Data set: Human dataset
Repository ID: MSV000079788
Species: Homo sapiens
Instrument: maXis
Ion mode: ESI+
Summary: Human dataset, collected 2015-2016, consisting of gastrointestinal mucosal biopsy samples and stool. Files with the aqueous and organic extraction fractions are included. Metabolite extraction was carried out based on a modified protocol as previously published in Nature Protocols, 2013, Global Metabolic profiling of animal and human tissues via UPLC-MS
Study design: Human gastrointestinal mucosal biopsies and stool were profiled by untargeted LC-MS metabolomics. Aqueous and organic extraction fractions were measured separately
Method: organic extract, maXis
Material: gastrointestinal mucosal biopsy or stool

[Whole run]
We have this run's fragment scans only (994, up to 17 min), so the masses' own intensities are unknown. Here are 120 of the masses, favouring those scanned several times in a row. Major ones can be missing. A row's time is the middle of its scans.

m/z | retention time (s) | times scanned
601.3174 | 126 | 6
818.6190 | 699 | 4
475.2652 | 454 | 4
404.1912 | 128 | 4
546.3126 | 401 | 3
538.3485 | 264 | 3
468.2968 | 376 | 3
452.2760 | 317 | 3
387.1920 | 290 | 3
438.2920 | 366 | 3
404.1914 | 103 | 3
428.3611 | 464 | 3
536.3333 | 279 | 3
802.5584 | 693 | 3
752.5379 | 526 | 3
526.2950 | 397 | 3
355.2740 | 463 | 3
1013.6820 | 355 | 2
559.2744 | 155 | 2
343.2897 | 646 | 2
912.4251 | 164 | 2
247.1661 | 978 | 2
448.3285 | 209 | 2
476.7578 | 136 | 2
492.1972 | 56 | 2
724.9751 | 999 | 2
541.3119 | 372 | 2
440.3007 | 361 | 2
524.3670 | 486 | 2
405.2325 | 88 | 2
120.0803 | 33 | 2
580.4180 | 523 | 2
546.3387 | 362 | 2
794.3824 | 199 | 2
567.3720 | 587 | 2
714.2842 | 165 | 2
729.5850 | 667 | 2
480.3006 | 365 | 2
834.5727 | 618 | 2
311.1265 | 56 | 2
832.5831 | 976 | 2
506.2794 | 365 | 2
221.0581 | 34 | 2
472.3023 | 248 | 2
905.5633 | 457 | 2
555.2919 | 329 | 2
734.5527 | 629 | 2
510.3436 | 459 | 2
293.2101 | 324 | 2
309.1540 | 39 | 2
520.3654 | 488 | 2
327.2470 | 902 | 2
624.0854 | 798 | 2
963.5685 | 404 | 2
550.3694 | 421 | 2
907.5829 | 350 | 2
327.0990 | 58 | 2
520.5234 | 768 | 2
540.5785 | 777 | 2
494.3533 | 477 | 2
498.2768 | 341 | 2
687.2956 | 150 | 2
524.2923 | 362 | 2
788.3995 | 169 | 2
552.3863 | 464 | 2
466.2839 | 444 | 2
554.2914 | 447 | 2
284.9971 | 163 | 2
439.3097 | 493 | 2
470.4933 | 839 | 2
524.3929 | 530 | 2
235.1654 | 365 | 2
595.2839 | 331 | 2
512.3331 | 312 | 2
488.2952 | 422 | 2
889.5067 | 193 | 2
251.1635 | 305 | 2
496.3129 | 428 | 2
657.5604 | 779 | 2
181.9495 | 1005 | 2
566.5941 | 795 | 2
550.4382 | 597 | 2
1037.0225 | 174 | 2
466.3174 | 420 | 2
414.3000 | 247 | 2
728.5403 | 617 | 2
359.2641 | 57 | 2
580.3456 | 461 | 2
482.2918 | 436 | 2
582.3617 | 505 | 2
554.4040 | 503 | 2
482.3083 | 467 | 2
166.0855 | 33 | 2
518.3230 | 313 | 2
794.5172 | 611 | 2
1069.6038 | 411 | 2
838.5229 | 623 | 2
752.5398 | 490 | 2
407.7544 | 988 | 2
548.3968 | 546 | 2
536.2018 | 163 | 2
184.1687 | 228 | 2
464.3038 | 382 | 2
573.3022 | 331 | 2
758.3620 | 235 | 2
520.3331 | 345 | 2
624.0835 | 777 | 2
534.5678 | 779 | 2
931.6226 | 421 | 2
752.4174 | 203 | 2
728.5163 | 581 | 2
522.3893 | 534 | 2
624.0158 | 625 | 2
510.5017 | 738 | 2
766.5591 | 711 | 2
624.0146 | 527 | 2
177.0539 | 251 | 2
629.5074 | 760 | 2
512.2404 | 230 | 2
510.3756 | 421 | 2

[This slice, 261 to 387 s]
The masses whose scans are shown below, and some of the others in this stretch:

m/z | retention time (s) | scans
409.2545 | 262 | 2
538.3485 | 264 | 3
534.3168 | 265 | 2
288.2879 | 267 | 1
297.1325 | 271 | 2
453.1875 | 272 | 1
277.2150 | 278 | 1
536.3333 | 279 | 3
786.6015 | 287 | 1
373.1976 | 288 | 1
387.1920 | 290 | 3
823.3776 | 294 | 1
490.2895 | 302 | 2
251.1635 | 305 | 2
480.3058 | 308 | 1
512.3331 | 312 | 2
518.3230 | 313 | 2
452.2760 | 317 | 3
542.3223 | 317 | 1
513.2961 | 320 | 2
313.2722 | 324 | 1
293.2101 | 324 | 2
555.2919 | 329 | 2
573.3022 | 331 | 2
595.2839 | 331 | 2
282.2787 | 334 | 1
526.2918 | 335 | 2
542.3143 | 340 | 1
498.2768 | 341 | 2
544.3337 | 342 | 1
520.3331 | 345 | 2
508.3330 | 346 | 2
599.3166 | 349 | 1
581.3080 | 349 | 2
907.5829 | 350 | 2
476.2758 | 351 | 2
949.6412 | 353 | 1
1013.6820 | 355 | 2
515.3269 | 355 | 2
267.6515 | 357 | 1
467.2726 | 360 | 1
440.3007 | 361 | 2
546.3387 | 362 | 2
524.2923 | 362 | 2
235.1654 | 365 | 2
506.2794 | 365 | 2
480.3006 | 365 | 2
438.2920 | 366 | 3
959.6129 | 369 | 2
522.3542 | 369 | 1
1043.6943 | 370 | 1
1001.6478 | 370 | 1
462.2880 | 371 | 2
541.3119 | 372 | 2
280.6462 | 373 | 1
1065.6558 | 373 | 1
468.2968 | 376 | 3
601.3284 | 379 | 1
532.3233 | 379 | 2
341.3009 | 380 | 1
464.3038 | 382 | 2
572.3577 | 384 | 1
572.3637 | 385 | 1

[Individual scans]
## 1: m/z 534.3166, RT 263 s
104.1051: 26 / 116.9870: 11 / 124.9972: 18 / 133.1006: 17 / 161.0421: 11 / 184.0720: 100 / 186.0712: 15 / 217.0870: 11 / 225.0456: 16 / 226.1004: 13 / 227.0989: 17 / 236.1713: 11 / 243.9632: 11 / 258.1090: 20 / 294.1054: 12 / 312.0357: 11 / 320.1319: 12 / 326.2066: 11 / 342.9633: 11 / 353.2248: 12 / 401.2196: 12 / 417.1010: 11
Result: Ion formula probably C26H49NO8P+. Confidence 0.80.
Annotated peaks:
- 104.1051: C5H14NO+
- 133.1006: C10H13+
- 161.0421: C6H9O5+
- 184.0720: C5H15NO4P+
- 326.2066: C14H33NO5P+
- 401.2196: C24H34O3P+

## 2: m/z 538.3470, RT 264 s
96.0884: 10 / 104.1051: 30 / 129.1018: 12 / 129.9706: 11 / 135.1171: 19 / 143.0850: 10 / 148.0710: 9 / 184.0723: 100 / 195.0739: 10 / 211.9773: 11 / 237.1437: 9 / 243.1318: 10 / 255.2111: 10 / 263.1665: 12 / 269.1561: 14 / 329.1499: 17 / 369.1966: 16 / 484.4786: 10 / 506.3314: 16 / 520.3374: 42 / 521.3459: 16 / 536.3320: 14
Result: Tentatively the lipid LPC 18:1;O (C26H52NO8P, [M+H]+). Confidence 0.61.
Annotated peaks:
- 104.1051: C5H14NO+
- 135.1171: C10H15+
- 143.0850: C11H11+
- 184.0723: C5H15NO4P+
- 255.2111: C19H27+
- 520.3374: C26H51NO7P+ (loss of H2O)

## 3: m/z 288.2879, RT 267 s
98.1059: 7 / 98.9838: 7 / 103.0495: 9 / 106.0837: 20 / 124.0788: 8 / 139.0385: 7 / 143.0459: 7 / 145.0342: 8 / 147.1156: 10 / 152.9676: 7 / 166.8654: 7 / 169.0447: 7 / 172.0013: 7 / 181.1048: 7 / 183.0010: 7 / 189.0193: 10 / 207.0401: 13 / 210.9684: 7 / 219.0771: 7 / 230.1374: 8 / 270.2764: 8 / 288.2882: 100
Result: Composition C17H38NO2+; not identified further. A better scan would help confirm this.

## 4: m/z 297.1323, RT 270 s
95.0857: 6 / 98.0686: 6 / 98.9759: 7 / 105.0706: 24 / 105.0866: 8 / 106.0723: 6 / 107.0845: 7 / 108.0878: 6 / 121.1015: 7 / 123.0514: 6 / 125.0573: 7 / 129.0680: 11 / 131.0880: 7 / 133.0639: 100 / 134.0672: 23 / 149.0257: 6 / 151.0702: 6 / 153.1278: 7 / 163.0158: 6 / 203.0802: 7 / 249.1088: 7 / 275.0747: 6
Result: Ion formula probably C15H21O6+. Confidence 0.68.
Annotated peaks:
- 95.0857: C7H11+
- 105.0706: C8H9+
- 107.0845: C8H11+
- 121.1015: C9H13+
- 129.0680: C10H9+
- 133.0639: C9H9O+
- 153.1278: C10H17O+
- 249.1088: C14H17O4+ (loss of CH4O2)

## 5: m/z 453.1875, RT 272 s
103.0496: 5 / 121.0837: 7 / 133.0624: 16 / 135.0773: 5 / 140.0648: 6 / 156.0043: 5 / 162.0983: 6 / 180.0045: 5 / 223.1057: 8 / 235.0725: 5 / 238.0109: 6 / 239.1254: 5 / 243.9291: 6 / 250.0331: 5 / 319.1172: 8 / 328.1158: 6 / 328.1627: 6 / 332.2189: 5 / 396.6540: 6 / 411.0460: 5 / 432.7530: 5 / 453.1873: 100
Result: Ion formula probably C24H30NaO7+. A better scan would help confirm this.

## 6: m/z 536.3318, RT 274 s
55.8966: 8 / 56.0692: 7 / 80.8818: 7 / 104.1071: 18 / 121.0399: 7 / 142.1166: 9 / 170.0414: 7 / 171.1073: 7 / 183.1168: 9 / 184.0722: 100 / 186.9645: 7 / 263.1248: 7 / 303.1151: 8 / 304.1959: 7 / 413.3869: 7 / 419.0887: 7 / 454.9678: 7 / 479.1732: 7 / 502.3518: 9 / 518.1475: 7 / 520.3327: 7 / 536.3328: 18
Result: Ion C26H51NO8P+, likely [M+H]+ of C26H50NO8P; structure open. Confidence 0.76. Class: Glycerophospholipids.
Annotated peaks:
- 104.1071: C5H14NO+
- 183.1168: C14H15+
- 184.0722: C5H15NO4P+
- 263.1248: C15H19O4+
- 536.3328: C26H51NO8P+ precursor

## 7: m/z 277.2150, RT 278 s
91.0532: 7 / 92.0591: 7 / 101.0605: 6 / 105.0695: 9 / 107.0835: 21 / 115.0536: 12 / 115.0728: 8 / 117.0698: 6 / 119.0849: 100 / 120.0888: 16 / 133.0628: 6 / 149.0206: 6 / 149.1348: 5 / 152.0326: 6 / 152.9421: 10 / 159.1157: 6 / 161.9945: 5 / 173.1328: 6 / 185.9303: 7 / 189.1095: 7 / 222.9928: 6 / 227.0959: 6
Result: Ion formula probably C18H29O2+. Confidence 0.55.
Annotated peaks:
- 91.0532: C7H7+
- 101.0605: C5H9O2+
- 105.0695: C8H9+
- 115.0536: C9H7+
- 117.0698: C9H9+
- 119.0849: C9H11+
- 133.0628: C9H9O+
- 159.1157: C12H15+
- 173.1328: C13H17+

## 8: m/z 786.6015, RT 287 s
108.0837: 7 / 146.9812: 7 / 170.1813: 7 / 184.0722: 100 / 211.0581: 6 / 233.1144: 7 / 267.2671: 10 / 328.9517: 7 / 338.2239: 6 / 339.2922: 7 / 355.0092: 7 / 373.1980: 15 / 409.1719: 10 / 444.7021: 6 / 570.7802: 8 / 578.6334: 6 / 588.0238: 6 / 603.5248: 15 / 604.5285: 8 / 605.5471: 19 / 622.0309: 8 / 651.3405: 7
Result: Ion formula probably C44H85NO8P+. Confidence 0.76. Class: Glycerophospholipids.
Annotated peaks:
- 184.0722: C5H15NO4P+
- 211.0581: C10H11O5+
- 233.1144: C14H17O3+
- 267.2671: C18H35O+
- 604.5285: C38H70NO4+
- 605.5471: C39H73O4+

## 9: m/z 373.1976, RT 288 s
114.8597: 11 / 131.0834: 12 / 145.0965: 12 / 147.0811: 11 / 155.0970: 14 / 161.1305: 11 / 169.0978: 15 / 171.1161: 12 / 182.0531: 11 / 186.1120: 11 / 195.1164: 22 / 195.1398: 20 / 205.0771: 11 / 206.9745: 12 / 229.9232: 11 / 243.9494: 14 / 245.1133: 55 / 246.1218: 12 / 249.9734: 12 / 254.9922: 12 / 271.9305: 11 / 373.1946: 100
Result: Ion formula probably C20H30NaO5+.

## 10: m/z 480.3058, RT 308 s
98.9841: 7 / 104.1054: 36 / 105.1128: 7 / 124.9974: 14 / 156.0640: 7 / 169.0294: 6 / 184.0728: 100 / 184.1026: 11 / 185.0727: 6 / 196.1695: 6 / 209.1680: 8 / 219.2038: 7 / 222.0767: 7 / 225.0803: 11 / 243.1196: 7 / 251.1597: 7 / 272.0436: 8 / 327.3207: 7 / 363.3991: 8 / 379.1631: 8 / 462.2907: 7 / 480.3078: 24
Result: lysophosphatidylcholine; LPC 15:1; C23H46NO7P; [M+H]+.
Annotated peaks:
- 98.9841: H4O4P+
- 104.1054: C5H14NO+
- 156.0640: C7H10NO3+
- 184.0728: C5H15NO4P+
- 196.1695: C12H22NO+
- 222.0767: C11H12NO4+
- 480.3078: C23H47NO7P+ precursor

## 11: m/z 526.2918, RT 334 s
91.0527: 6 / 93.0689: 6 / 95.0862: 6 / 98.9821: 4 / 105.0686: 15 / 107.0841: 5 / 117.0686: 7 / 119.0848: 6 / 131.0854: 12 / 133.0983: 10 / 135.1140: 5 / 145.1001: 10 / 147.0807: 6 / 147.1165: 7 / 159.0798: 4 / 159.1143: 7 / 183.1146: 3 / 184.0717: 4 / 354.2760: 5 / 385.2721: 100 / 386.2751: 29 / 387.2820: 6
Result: Lipid: LPE 22:6 (C27H44NO7P, [M+H]+).
Annotated peaks:
- 91.0527: C7H7+
- 93.0689: C7H9+
- 95.0862: C7H11+
- 105.0686: C8H9+
- 107.0841: C8H11+
- 117.0686: C9H9+
- 119.0848: C9H11+
- 131.0854: C10H11+
- 145.1001: C11H13+
- 147.0807: C10H11O+
- 147.1165: C11H15+
- 159.0798: C11H11O+
- 385.2721: C25H37O3+

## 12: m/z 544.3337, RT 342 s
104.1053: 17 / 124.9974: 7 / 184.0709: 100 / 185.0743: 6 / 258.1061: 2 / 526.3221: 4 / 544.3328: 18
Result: [M+H]+ of LPC 20:4, C28H50NO7P. Confidence 0.90.
Annotated peaks:
- 104.1053: C5H14NO+
- 184.0709: C5H15NO4P+
- 526.3221: C28H49NO6P+ (loss of H2O)
- 544.3328: C28H51NO7P+ precursor

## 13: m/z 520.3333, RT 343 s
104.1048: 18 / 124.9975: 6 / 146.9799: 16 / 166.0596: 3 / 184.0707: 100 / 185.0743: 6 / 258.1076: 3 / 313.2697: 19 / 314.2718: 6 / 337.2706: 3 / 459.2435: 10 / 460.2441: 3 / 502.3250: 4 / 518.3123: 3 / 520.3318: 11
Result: Ion C26H51NO7P+, likely [M+H]+ of C26H50NO7P; structure open. Confidence 0.99. Class: Glycerophospholipids.
Annotated peaks:
- 184.0707: C5H15NO4P+
- 313.2697: C19H37O3+
- 520.3318: C26H51NO7P+ precursor

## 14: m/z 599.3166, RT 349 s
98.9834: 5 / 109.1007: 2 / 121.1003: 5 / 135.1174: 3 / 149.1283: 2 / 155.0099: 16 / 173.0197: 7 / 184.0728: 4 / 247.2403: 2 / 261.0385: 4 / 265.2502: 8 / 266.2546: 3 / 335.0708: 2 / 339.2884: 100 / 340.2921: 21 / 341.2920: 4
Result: Ion C27H52O12P+, likely [M+H]+ of C27H51O12P; structure open. Confidence 0.98. Class: Glycerophospholipids.
Annotated peaks:
- 98.9834: H4O4P+
- 121.1003: C9H13+
- 155.0099: C3H8O5P+
- 173.0197: C3H10O6P+
- 261.0385: C13H9O6+
- 265.2502: C18H33O+
- 339.2884: C21H39O3+

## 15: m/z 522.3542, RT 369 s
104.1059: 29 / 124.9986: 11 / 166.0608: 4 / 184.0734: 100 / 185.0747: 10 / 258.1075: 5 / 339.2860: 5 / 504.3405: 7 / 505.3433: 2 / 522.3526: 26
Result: [M+H]+ of LPC 18:1, C26H52NO7P (rule-based lipid annotation).
Annotated peaks:
- 104.1059: C5H14NO+
- 124.9986: C2H6O4P+
- 258.1075: C8H21NO6P+
- 339.2860: C21H39O3+
- 504.3405: C26H51NO6P+ (loss of H2O)
- 522.3526: C26H53NO7P+ precursor

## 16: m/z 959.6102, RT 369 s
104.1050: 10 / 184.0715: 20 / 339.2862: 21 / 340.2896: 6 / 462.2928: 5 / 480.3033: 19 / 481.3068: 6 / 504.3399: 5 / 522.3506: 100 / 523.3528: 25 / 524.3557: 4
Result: Ion formula probably C46H93N2O14P2+. Much of the strong signal is not assigned to this ion.

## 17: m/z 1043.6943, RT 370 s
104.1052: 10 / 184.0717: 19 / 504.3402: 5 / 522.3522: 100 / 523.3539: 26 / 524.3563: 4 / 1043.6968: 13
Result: Comes out with scan 15, and together they fit one molecule, C26H52NO7P, as [M+H]+ there and [2M+H]+ here. So this ion is probably C52H105N2O14P2+.

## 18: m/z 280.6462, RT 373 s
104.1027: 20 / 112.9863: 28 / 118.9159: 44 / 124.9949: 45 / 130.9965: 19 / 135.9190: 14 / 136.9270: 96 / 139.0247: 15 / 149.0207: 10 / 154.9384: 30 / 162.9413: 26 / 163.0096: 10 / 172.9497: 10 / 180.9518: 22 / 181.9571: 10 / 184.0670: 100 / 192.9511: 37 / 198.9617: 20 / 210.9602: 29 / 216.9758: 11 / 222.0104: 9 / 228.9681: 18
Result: Reads as inorganic or metal-containing ion. A better scan would help confirm this. Confidence 0.78.

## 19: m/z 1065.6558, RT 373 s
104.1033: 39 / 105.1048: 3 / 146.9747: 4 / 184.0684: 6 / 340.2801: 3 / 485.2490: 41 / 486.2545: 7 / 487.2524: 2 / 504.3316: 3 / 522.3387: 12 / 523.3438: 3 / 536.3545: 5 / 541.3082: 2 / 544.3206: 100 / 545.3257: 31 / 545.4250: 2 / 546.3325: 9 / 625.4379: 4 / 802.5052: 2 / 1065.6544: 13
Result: No confident formula. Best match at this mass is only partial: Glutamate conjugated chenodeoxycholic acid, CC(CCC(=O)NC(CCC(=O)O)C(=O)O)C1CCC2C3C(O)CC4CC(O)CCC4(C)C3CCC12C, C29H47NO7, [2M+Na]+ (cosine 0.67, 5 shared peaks).

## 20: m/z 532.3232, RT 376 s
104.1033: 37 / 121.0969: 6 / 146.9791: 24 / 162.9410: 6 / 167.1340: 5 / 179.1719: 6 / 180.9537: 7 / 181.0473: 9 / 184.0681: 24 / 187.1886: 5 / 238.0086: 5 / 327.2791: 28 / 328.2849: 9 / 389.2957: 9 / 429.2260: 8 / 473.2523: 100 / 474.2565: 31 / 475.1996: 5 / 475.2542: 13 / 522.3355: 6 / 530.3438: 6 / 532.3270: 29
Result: Ion formula probably C28H47NNaO7+. Confidence 0.52.
Annotated peaks:
- 473.2523: C25H38NaO7+ (loss of C3H9N)
- 532.3270: C28H47NNaO7+ precursor

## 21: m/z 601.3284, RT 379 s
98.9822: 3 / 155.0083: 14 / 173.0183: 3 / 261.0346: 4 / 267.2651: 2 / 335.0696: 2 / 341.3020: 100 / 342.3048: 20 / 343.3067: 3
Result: Likely the lipid LPI 18:0 (C27H53O12P, [M+H]+). Confidence 0.80.
Annotated peaks:
- 155.0083: C3H8O5P+
- 341.3020: C21H41O3+

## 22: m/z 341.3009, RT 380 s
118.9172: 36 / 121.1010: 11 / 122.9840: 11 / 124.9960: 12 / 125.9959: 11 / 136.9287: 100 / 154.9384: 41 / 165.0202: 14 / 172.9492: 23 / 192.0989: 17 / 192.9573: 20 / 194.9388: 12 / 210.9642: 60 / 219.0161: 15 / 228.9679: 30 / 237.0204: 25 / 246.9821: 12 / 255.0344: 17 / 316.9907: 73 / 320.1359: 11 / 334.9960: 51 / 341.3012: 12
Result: Small ions: 121.1010 C9H13+. No confident formula. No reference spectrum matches.

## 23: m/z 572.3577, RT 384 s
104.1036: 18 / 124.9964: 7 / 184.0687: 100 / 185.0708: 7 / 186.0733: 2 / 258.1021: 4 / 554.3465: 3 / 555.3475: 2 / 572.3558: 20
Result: Ion formula probably C33H50NO7+. This spectrum alone may not be enough to confirm it. Much of the strong signal is not assigned to this ion.

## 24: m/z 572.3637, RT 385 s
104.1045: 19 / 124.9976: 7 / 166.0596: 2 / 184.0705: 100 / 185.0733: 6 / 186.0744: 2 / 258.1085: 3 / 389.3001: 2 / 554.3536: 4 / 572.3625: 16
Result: Composition C30H55NO7P+; not identified further. Confidence 1.00. Class: Glycerophospholipids.

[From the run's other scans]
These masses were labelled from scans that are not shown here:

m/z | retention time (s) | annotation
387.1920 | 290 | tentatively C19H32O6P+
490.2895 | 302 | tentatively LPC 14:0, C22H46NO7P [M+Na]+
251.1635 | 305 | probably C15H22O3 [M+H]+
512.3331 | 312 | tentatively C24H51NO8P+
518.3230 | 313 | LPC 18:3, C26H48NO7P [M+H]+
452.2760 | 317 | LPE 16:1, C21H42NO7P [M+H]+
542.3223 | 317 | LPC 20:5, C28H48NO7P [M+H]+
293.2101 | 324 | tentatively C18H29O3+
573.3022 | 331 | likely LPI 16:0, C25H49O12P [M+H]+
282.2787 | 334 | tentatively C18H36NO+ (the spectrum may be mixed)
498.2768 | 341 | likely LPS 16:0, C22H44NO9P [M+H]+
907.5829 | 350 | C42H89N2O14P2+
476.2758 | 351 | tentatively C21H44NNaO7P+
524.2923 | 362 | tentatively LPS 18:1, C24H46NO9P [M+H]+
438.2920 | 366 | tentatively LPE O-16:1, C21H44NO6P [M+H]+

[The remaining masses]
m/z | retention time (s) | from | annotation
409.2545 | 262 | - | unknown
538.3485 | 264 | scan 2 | tentatively LPC 18:1;O, C26H52NO8P [M+H]+
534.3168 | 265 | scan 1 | tentatively C26H49NO8P+
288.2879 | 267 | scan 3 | probably C17H38NO2+
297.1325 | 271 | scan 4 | tentatively C15H21O6+
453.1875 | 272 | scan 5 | tentatively C24H30NaO7+
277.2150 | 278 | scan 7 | tentatively C18H29O2+
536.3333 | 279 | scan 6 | probably C26H50NO8P [M+H]+
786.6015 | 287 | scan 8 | tentatively C44H85NO8P+
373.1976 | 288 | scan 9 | tentatively C20H30NaO5+
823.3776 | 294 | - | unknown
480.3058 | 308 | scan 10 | LPC 15:1, C23H46NO7P [M+H]+
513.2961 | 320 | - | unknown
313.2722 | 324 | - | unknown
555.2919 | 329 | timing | probably [M+H-H2O]+ of the molecule that gives 573.3022 (likely LPI 16:0)
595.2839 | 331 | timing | probably [M+Na]+ of the molecule that gives 573.3022 (likely LPI 16:0)
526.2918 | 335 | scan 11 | LPE 22:6, C27H44NO7P [M+H]+
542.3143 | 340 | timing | probably [M+Na]+ of the molecule that gives 520.3331 (C26H50NO7P)
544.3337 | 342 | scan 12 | LPC 20:4, C28H50NO7P [M+H]+
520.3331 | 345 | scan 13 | probably C26H50NO7P [M+H]+
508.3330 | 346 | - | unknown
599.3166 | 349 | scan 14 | probably C27H51O12P [M+H]+
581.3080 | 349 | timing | probably [M+H-H2O]+ of the molecule that gives 599.3166 (C27H51O12P)
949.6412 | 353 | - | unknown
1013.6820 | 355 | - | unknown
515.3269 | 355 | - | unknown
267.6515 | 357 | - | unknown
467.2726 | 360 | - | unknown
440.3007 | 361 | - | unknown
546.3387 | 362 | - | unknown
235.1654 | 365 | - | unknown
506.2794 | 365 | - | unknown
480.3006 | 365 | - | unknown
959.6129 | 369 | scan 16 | tentatively C46H93N2O14P2+ (the spectrum may be mixed)
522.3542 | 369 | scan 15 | LPC 18:1, C26H52NO7P [M+H]+
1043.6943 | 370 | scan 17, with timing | probably [2M+H]+ of the molecule that gives 522.3542 (LPC 18:1)
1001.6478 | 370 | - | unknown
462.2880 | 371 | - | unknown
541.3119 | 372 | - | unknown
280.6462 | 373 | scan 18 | probably an inorganic or metal-containing ion
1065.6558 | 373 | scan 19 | unknown
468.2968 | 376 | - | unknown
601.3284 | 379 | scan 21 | likely LPI 18:0, C27H53O12P [M+H]+
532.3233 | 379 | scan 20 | tentatively C28H47NNaO7+
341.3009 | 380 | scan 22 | unknown
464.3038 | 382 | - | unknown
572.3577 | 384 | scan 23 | tentatively C33H50NO7+ (the spectrum may be mixed)
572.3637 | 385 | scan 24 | C30H55NO7P+

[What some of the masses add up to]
- At 331 s, 3 masses probably come from one molecule, likely LPI 16:0 (C25H49O12P): 573.3022 [M+H]+, 595.2839 [M+Na]+ and 555.2919 [M+H-H2O]+.
- At 345 s, 2 masses probably come from one molecule, C26H50NO7P: 520.3331 [M+H]+ and 542.3143 [M+Na]+.
- At 349 s, 2 masses probably come from one molecule, C27H51O12P: 599.3166 [M+H]+ and 581.3080 [M+H-H2O]+.
- At 369 s, 2 masses probably come from one molecule, LPC 18:1 (C26H52NO7P): 522.3542 [M+H]+ and 1043.6943 [2M+H]+.